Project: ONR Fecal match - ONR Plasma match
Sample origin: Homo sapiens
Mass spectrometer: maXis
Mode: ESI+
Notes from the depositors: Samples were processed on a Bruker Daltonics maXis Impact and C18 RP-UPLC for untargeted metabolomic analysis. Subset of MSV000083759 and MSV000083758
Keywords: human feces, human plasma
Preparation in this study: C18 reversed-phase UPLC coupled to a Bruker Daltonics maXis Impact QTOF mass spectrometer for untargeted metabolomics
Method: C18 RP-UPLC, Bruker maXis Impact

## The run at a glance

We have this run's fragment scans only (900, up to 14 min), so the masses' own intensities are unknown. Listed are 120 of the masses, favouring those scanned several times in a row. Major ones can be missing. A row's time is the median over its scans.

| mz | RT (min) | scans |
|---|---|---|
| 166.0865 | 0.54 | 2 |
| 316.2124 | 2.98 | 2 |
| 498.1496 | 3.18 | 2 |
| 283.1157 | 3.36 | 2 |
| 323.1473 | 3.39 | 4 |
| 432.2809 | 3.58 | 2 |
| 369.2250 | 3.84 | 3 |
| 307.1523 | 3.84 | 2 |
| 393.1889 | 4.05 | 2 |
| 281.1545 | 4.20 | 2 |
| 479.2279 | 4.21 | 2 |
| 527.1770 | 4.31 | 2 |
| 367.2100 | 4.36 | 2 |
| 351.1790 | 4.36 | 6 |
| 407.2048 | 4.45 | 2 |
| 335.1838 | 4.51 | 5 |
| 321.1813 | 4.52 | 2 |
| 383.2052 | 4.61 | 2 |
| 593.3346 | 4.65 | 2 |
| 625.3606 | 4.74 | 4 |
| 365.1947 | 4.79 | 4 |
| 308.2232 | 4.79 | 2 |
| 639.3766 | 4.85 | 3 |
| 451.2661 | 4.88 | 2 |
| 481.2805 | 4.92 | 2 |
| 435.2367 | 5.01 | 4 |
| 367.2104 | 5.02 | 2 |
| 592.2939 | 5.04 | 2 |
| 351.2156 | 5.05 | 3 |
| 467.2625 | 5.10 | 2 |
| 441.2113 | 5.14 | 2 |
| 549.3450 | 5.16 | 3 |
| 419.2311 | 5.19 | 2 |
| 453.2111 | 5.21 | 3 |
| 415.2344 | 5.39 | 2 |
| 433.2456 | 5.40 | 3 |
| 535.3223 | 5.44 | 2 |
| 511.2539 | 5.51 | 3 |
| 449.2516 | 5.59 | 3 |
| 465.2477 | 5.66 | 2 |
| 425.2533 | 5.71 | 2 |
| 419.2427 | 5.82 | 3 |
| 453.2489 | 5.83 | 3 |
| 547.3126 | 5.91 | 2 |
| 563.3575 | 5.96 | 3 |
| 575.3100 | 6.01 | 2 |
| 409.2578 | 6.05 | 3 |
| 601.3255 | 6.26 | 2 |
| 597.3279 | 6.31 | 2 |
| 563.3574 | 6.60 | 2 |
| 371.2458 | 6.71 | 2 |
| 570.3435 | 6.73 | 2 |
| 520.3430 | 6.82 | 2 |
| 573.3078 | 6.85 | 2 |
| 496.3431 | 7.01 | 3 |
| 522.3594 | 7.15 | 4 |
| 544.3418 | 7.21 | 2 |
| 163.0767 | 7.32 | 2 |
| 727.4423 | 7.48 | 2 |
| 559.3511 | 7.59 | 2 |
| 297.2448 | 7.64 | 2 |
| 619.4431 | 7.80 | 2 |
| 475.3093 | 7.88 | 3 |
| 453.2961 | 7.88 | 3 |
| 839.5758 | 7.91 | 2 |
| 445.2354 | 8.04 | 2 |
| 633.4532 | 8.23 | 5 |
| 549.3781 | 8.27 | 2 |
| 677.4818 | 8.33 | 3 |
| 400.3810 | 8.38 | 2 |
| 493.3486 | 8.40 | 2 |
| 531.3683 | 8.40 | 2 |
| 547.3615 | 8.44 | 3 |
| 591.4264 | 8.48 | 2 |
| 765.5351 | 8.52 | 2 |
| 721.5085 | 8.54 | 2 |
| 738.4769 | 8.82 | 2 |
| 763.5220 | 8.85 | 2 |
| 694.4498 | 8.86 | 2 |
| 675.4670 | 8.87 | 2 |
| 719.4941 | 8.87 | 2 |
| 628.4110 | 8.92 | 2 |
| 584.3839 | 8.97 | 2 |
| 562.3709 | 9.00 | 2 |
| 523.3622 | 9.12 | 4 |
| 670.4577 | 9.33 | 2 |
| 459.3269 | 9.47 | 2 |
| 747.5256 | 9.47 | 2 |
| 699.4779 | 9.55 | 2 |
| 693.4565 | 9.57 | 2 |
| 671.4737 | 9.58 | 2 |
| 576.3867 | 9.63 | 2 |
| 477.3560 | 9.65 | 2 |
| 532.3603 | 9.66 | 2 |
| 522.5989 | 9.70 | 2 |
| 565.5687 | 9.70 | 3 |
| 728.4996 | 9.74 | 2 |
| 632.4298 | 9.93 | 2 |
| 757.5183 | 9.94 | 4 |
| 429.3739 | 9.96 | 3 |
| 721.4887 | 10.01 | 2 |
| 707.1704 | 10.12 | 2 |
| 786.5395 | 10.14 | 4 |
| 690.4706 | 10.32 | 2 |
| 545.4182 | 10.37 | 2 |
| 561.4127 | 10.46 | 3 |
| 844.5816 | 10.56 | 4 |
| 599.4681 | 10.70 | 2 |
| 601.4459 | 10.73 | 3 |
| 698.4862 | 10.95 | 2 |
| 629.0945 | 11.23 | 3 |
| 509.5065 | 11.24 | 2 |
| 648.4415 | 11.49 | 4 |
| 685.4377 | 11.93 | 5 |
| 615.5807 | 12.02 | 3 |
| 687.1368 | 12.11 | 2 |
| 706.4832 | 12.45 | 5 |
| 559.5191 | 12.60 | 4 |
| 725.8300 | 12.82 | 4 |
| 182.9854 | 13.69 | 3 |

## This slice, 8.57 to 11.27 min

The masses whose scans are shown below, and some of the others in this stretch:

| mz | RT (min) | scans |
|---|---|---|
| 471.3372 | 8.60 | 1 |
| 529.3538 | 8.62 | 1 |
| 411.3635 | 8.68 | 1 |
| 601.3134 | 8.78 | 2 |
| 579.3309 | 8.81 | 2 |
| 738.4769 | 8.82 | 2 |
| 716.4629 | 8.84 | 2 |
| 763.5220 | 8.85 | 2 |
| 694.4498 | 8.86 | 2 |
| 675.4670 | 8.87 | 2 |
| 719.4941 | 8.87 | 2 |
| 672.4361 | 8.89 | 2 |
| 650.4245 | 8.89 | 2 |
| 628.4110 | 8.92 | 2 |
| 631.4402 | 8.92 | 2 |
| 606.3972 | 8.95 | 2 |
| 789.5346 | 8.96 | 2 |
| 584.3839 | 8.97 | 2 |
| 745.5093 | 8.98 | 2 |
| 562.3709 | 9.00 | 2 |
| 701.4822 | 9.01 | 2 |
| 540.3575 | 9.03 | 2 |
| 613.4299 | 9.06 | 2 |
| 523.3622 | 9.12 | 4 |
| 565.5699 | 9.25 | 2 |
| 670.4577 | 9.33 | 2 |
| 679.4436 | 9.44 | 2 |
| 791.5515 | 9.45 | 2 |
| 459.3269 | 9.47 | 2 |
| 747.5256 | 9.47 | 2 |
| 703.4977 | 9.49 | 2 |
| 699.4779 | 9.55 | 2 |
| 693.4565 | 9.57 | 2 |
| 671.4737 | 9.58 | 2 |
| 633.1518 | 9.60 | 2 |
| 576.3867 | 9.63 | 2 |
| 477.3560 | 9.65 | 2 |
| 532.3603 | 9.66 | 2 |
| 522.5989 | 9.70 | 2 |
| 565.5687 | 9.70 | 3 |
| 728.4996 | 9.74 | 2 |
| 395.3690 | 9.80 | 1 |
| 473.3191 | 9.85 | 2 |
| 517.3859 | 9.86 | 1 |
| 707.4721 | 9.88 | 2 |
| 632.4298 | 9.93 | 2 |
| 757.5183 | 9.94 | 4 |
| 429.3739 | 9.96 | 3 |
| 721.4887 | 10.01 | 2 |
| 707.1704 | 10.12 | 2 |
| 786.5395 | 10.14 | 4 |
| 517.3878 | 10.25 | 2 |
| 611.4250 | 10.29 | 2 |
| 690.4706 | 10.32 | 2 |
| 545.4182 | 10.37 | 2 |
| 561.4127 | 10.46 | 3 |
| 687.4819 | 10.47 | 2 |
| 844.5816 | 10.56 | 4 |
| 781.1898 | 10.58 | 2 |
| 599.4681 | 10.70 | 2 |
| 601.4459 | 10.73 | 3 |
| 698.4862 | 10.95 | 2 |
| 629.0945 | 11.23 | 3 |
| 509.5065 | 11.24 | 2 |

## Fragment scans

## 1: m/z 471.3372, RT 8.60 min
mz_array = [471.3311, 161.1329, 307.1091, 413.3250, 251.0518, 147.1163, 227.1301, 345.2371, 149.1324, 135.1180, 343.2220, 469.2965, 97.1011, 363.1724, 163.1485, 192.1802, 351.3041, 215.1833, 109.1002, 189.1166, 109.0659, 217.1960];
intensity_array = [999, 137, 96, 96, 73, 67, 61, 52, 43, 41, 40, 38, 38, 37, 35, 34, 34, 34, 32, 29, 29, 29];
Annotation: By mass alone: 135.1180 C10H15+, 97.1011 C7H13+. No confident formula. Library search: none.

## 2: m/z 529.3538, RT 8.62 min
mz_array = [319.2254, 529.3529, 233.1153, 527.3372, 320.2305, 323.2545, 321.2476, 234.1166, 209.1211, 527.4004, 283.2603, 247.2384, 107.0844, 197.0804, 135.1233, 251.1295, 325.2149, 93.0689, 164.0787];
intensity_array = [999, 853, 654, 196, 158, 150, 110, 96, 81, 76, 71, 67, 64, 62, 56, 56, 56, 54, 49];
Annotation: Best ion formula, uncertain: C30H50NaO6+. A better scan would help confirm this. (p = 0.77)

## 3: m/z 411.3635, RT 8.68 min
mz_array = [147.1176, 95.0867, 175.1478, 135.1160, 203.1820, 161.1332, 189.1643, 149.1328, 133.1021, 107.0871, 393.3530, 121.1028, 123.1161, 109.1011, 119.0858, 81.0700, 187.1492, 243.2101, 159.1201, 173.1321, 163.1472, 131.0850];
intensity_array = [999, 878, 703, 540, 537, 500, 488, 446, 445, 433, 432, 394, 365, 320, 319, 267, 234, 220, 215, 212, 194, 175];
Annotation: Precursor loses H2O to 393.3530. Ion formula C29H47O+; adduct and structure open. A better scan would help confirm this. (p = 0.98)

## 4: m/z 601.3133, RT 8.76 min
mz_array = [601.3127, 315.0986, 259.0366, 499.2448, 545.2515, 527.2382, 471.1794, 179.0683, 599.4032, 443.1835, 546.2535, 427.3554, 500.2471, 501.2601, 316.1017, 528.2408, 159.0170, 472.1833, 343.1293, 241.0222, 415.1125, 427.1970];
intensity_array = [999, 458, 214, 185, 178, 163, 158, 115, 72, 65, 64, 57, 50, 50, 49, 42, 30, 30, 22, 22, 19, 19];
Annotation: Precursor loses C4H8 to 545.2515. Fragment formulas: 545.2515 C24H43NaO10P+, 527.2382 C24H41NaO9P+, 471.1794 C20H33NaO9P+. Likely formula C28H51O10P ([M+Na]+, ion C28H51NaO10P+). (p = 0.83)

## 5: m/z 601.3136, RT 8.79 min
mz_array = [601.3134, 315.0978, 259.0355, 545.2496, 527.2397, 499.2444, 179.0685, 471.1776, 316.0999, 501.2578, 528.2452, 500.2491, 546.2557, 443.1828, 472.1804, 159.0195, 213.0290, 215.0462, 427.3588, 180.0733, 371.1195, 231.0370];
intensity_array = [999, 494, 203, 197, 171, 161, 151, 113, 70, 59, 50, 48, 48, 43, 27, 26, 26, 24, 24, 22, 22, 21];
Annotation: Precursor loses C4H8 to 545.2496. Likely formula C28H51O10P ([M+Na]+, ion C28H51NaO10P+). A better scan would help confirm this. (p = 0.79)

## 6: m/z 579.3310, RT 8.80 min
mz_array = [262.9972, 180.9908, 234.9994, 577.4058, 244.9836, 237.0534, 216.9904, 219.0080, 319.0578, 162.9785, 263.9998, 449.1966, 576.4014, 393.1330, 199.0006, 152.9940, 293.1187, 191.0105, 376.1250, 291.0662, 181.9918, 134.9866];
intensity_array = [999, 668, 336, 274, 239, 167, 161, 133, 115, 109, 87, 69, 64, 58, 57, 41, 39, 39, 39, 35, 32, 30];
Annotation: Comes out with scan 4, and the two masses fit one molecule, C28H51O10P, as [M+Na]+ there and [M+H]+ here. That would make the ion C28H52O10P+.

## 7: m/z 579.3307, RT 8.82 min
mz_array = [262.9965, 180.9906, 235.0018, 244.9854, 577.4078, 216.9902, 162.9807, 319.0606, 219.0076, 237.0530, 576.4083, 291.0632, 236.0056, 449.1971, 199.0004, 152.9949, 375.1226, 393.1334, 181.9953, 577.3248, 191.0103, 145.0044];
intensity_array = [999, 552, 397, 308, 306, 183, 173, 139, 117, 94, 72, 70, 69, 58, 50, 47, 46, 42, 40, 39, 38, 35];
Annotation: Appears at about the same time as scan 4, and the two masses fit one molecule, C28H51O10P, as [M+Na]+ there and [M+H]+ here. So this ion is probably C28H52O10P+.

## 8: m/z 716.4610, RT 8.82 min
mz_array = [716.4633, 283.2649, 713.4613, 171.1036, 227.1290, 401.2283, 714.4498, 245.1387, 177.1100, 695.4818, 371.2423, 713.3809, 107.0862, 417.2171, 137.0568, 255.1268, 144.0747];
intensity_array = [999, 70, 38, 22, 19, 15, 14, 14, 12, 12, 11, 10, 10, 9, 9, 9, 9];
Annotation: Best ion formula, uncertain: C34H70NO12S+. A better scan would help confirm this. (p = 0.68)

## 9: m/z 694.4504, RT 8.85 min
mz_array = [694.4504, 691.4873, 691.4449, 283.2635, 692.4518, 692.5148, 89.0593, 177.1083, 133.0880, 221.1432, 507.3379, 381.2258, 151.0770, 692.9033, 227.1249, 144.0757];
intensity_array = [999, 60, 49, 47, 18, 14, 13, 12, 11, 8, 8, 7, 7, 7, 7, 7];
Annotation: By mass alone: 144.0757 C5H10N3O2+, 89.0593 C4H9O2+. No confident formula. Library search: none.

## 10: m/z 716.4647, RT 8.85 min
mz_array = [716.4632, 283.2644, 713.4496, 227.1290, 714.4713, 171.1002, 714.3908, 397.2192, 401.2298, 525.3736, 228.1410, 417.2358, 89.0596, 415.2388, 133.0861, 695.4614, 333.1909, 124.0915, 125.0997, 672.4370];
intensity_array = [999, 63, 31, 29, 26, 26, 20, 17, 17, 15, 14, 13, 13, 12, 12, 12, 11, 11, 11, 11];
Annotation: Best ion formula, uncertain: C34H70NO12S+. A better scan would help confirm this. (p = 0.68)

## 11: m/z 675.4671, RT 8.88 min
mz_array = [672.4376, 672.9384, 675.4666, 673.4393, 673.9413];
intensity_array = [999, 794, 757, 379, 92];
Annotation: Best ion formula, uncertain: C34H68NaO11+.

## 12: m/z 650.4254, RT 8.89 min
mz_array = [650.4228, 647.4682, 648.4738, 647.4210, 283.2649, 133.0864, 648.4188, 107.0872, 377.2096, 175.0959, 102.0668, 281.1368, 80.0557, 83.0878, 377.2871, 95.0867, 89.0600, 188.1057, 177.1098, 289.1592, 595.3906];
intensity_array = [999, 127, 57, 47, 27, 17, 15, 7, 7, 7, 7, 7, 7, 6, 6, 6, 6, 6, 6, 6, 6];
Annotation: By mass alone: 107.0872 C8H11+, 83.0878 C6H11+. No confident formula. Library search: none.

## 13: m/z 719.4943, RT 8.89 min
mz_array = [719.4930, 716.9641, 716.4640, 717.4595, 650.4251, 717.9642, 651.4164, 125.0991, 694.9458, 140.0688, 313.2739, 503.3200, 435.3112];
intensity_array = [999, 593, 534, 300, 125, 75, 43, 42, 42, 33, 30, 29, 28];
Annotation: Assigned ions: 503.3200 C24H48NaO9+, 313.2739 C19H37O3+. Best ion formula, uncertain: C36H72NaO12+.

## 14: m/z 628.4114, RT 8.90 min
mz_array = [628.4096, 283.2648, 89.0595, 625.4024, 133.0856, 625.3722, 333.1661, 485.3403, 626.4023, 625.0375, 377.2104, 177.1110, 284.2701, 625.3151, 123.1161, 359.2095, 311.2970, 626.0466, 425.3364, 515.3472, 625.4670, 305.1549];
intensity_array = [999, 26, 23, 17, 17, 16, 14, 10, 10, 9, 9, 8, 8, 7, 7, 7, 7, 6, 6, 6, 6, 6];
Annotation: Precursor loses C8H13NO5 to 425.3364. By mass alone: 89.0595 C4H9O2+. No confident formula. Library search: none.

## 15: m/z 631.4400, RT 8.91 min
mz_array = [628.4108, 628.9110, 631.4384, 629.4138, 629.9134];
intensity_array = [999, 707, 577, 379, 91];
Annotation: Best ion formula, uncertain: C32H64NaO10+.

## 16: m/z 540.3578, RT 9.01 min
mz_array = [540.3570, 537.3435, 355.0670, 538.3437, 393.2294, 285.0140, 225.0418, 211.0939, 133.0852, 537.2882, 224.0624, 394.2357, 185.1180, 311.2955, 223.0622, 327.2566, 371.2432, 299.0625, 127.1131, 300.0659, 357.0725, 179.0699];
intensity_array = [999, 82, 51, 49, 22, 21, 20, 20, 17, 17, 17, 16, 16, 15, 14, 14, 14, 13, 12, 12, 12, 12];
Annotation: No confident formula. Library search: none.

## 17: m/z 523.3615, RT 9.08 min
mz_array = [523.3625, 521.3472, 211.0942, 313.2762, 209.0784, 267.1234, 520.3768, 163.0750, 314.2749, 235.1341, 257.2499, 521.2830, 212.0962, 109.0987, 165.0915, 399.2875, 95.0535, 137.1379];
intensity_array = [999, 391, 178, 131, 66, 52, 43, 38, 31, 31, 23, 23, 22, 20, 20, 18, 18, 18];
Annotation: Assigned ions: 313.2762 C19H37O3+, 211.0942 C9H16NaO4+. Ion formula C28H52NaO7+; adduct and structure open.

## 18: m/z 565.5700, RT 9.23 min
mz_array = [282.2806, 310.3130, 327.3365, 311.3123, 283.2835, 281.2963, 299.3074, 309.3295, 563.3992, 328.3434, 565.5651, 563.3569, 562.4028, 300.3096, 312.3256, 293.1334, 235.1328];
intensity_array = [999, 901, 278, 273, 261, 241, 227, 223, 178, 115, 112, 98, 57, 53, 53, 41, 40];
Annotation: Peaks explained: 327.3365 C20H43N2O+, 310.3130 C20H40NO+, 309.3295 C20H41N2+, 299.3074 C18H39N2O+, 282.2806 C18H36NO+, 281.2963 C18H37N2+. Likely formula C36H72N2O2 ([M+H]+, ion C36H73N2O2+). (p = 0.98). Likely class: Fatty Acyls.
Structure candidates for C36H72N2O2 [M+H]+, most likely first:
N-[2-(hexadecanoylamino)ethyl]octadecanamide, CCCCCCCCCCCCCCCCCC(=O)NCCNC(=O)CCCCCCCCCCCCCCC, p=58%
not listed, p=42%

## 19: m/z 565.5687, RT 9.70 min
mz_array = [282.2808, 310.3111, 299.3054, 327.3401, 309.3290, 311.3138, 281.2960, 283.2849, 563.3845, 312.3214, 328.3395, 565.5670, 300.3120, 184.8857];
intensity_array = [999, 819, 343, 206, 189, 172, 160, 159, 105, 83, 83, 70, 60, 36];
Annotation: Assigned product ions: 310.3111 C20H40NO+, 282.2808 C18H36NO+. Likely formula C36H72N2O2 ([M+H]+, ion C36H73N2O2+). (p = 0.98). Likely class: Fatty Acyls.
Structure candidates for C36H72N2O2 [M+H]+, most likely first:
N-[2-(hexadecanoylamino)ethyl]octadecanamide, CCCCCCCCCCCCCCCCCC(=O)NCCNC(=O)CCCCCCCCCCCCCCC, p=58%
not listed, p=42%

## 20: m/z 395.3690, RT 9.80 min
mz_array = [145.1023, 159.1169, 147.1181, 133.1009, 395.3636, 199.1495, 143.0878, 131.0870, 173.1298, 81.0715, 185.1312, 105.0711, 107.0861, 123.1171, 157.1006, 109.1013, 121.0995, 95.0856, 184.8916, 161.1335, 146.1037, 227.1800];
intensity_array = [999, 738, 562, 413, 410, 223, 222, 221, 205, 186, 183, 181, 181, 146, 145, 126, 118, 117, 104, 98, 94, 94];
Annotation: Assigned product ions: 159.1169 C12H15+, 145.1023 C11H13+. Likely formula C29H50O2 ([M+H-2H2O]+, ion C29H47+). (p = 0.88). Likely class: Steroids and steroid derivatives.
Structure candidates for C29H50O2 [M+H-2H2O]+, most likely first:
Ikshusterol, CCC(CCC(C)C1CCC2C3C(O)C=C4CC(O)CCC4(C)C3CCC12C)C(C)C, p=14%
not listed, p=86%

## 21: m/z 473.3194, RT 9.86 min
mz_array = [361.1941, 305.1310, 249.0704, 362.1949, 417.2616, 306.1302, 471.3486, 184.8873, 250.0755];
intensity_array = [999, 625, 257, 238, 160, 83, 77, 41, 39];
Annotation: Assigned ions: 417.2616 C25H38O3P+, 361.1941 C21H30O3P+, 305.1310 C17H22O3P+. Likely formula C29H45O3P ([M+H]+, ion C29H46O3P+). (p = 0.94). Likely class: Benzene and substituted derivatives.
Structure candidates for C29H45O3P [M+H]+, most likely first:
CC(C)(C)c1ccc(OP(C)(=O)Oc2ccc(C(C)(C)C)cc2C(C)(C)C)c(C(C)(C)C)c1, p=25%
bis(2,4-ditert-butylphenyl) methyl phosphite, COP(Oc1ccc(C(C)(C)C)cc1C(C)(C)C)Oc1ccc(C(C)(C)C)cc1C(C)(C)C, p=14%
Cc1cc(C(C)(C)C)c(OP(O)Oc2ccc(C(C)(C)C)cc2C(C)(C)C)c(C(C)(C)C)c1, p=11%
not listed, p=50%

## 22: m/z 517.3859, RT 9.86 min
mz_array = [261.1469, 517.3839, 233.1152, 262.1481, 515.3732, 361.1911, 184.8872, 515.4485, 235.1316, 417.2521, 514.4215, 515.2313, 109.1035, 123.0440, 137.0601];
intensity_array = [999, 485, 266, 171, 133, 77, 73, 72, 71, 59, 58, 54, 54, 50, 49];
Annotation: Assigned product ions: 233.1152 C12H18NaO3+, 137.0601 C8H9O2+, 109.1035 C8H13+. Likely formula C30H54O5 ([M+Na]+, ion C30H54NaO5+). (p = 0.94)

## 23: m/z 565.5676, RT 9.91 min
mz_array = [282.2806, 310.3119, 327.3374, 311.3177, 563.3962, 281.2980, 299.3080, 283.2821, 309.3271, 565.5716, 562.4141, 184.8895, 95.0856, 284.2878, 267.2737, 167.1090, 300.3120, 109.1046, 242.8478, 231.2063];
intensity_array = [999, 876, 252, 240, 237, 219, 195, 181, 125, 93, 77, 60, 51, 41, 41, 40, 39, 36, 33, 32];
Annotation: Assigned ions: 327.3374 C20H43N2O+, 310.3119 C20H40NO+, 282.2806 C18H36NO+. Likely formula C36H72N2O2 ([M+H]+, ion C36H73N2O2+). (p = 0.98).
Structure candidates for C36H72N2O2 [M+H]+, most likely first:
N-[2-(hexadecanoylamino)ethyl]octadecanamide, CCCCCCCCCCCCCCCCCC(=O)NCCNC(=O)CCCCCCCCCCCCCCC, p=58%
not listed, p=42%

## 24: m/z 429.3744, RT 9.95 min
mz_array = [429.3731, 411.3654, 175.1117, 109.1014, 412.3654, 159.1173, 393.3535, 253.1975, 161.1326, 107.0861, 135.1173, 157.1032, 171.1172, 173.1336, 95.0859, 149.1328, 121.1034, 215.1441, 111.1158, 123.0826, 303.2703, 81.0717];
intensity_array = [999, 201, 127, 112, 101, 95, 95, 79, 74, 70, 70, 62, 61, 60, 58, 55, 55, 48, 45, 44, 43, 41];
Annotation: Likely formula C29H48O2 ([M+H]+, ion C29H49O2+). (p = 0.79). Likely class: Steroids and steroid derivatives.
Structure candidates for C29H48O2 [M+H]+, most likely first:
CCC(CCC(C)C1CCC2C3C(=O)C=C4CC(O)CCC4(C)C3CCC12C)C(C)C, p=17%
CCC(CCC(C)C1CCC2C3C(C=O)=C4CC(O)CCC4(C)C3CCC12C)C(C)C, p=5%
Stigmastane-3,6-dione, CCC(CCC(C)C1CCC2C3CC(=O)C4CC(=O)CCC4(C)C3CCC12C)C(C)C, p=4%
not listed, p=74%

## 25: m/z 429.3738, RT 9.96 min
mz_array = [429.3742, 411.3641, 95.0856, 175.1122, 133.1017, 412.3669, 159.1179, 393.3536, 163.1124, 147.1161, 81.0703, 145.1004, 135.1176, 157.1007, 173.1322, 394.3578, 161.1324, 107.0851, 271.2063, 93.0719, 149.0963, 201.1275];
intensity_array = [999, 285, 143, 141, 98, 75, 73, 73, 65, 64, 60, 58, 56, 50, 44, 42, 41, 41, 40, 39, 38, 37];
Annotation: Fragments: 411.3641 C29H47O+, 175.1122 C12H15O+, 133.1017 C10H13+, 95.0856 C7H11+. Likely formula C29H48O2 ([M+H]+, ion C29H49O2+). (p = 0.89). Likely class: Steroids and steroid derivatives.
Structure candidates for C29H48O2 [M+H]+, most likely first:
CCC(CCC(C)C1CCC2C3C(=O)C=C4CC(O)CCC4(C)C3CCC12C)C(C)C, p=18%
CCC(CCC(C)C1CCC2C3C(C=O)=C4CC(O)CCC4(C)C3CCC12C)C(C)C, p=6%
not listed, p=76%

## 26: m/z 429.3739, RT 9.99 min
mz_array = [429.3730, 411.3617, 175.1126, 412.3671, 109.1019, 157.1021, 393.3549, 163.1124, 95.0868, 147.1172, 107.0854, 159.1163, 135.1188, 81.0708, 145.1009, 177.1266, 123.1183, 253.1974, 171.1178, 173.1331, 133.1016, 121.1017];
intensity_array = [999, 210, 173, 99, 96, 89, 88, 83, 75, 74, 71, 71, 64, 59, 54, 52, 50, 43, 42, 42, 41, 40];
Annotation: Peaks explained: 411.3617 C29H47O+, 175.1126 C12H15O+, 157.1021 C12H13+, 109.1019 C8H13+. Likely formula C29H48O2 ([M+H]+, ion C29H49O2+). (p = 0.78).
Structure candidates for C29H48O2 [M+H]+, most likely first:
CCC(CCC(C)C1CCC2C3C(=O)C=C4CC(O)CCC4(C)C3CCC12C)C(C)C, p=12%
CCC(CCC(C)C1CCC2C3C(C=O)=C4CC(O)CCC4(C)C3CCC12C)C(C)C, p=8%
Stigmastane-3,6-dione, CCC(CCC(C)C1CCC2C3CC(=O)C4CC(=O)CCC4(C)C3CCC12C)C(C)C, p=4%
not listed, p=76%

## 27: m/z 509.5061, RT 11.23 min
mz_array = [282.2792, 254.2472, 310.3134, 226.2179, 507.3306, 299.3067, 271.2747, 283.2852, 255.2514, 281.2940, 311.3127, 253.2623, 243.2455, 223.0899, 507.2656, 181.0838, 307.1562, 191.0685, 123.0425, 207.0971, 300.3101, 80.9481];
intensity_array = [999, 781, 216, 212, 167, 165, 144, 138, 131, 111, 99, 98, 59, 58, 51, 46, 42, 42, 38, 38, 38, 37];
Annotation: Fragments: 310.3134 C20H40NO+, 282.2792 C18H36NO+, 254.2472 C16H32NO+. Likely formula C32H64N2O2 ([M+H]+, ion C32H65N2O2+). (p = 0.94). Likely class: Fatty Acyls.
Structure candidates for C32H64N2O2 [M+H]+, most likely first:
N-[2-(tetradecanoylamino)ethyl]hexadecanamide, CCCCCCCCCCCCCCCC(=O)NCCNC(=O)CCCCCCCCCCCCC, p=50%
not listed, p=50%

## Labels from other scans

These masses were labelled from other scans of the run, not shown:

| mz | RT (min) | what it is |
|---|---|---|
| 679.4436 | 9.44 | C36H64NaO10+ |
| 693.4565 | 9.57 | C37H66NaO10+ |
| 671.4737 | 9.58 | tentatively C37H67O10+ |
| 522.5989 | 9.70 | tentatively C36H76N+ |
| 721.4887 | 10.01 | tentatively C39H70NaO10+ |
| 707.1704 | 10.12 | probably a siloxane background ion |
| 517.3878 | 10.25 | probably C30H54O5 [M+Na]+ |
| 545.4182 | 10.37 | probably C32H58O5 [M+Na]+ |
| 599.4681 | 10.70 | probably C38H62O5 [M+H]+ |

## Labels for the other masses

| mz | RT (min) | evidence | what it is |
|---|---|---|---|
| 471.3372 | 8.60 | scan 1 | unlabelled |
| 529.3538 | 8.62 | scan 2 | tentatively C30H50NaO6+ |
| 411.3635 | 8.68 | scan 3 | probably C29H47O+ |
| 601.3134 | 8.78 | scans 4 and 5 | probably C28H51O10P [M+Na]+ |
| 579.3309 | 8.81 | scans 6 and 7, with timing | probably [M+H]+ of the molecule that gives 601.3134 (C28H51O10P) |
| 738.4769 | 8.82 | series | probably an ethoxylated polymer, one of a series with steps of C2H4O |
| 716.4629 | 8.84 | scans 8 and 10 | tentatively C34H70NO12S+, in a PEG-type series, so probably a contaminant |
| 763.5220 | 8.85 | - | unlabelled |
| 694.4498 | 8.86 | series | probably an ethoxylated polymer, one of a series with steps of C2H4O |
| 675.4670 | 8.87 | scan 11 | tentatively C34H68NaO11+ |
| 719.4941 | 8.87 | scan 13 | tentatively C36H72NaO12+ |
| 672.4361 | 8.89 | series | probably an ethoxylated polymer, one of a series with steps of C2H4O |
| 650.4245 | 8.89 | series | probably an ethoxylated polymer, one of a series with steps of C2H4O |
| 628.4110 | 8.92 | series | probably an ethoxylated polymer, one of a series with steps of C2H4O |
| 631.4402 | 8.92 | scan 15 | tentatively C32H64NaO10+ |
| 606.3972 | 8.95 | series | probably an ethoxylated polymer, one of a series with steps of C2H4O |
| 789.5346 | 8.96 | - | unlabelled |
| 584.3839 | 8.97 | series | probably an ethoxylated polymer, one of a series with steps of C2H4O |
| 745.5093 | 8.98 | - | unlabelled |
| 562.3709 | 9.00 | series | probably an ethoxylated polymer, one of a series with steps of C2H4O |
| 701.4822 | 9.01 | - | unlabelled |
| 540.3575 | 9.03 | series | probably an ethoxylated polymer, one of a series with steps of C2H4O |
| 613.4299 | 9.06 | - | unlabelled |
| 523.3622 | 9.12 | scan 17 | probably C28H52NaO7+ |
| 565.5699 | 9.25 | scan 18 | probably C36H72N2O2 [M+H]+ |
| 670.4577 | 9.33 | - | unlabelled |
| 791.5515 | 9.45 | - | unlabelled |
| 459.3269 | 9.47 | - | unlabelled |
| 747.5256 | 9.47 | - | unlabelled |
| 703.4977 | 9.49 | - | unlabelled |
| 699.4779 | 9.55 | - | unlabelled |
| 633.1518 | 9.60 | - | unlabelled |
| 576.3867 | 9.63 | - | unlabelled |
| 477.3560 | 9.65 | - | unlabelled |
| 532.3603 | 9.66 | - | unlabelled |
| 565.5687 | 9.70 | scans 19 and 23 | probably C36H72N2O2 [M+H]+ |
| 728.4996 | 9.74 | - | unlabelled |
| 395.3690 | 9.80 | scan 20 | probably C29H50O2 [M+H-2H2O]+ |
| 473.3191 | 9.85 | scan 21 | probably C29H45O3P [M+H]+ |
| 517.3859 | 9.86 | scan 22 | probably C30H54O5 [M+Na]+ |
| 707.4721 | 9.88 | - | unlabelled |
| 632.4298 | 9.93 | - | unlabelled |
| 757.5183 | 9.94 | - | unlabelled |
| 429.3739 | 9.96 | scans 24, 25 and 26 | probably C29H48O2 [M+H]+ |
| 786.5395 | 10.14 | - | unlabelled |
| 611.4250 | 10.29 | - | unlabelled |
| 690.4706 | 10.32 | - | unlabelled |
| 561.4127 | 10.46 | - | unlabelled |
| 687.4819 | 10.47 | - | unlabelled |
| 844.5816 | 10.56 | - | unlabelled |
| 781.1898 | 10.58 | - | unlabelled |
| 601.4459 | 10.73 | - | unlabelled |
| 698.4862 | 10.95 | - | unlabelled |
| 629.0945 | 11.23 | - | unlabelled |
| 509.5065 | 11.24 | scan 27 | probably C32H64N2O2 [M+H]+ |

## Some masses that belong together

- At 8.78 min, 2 masses probably come from one molecule, C28H51O10P: 601.3134 [M+Na]+ and 579.3309 [M+H]+.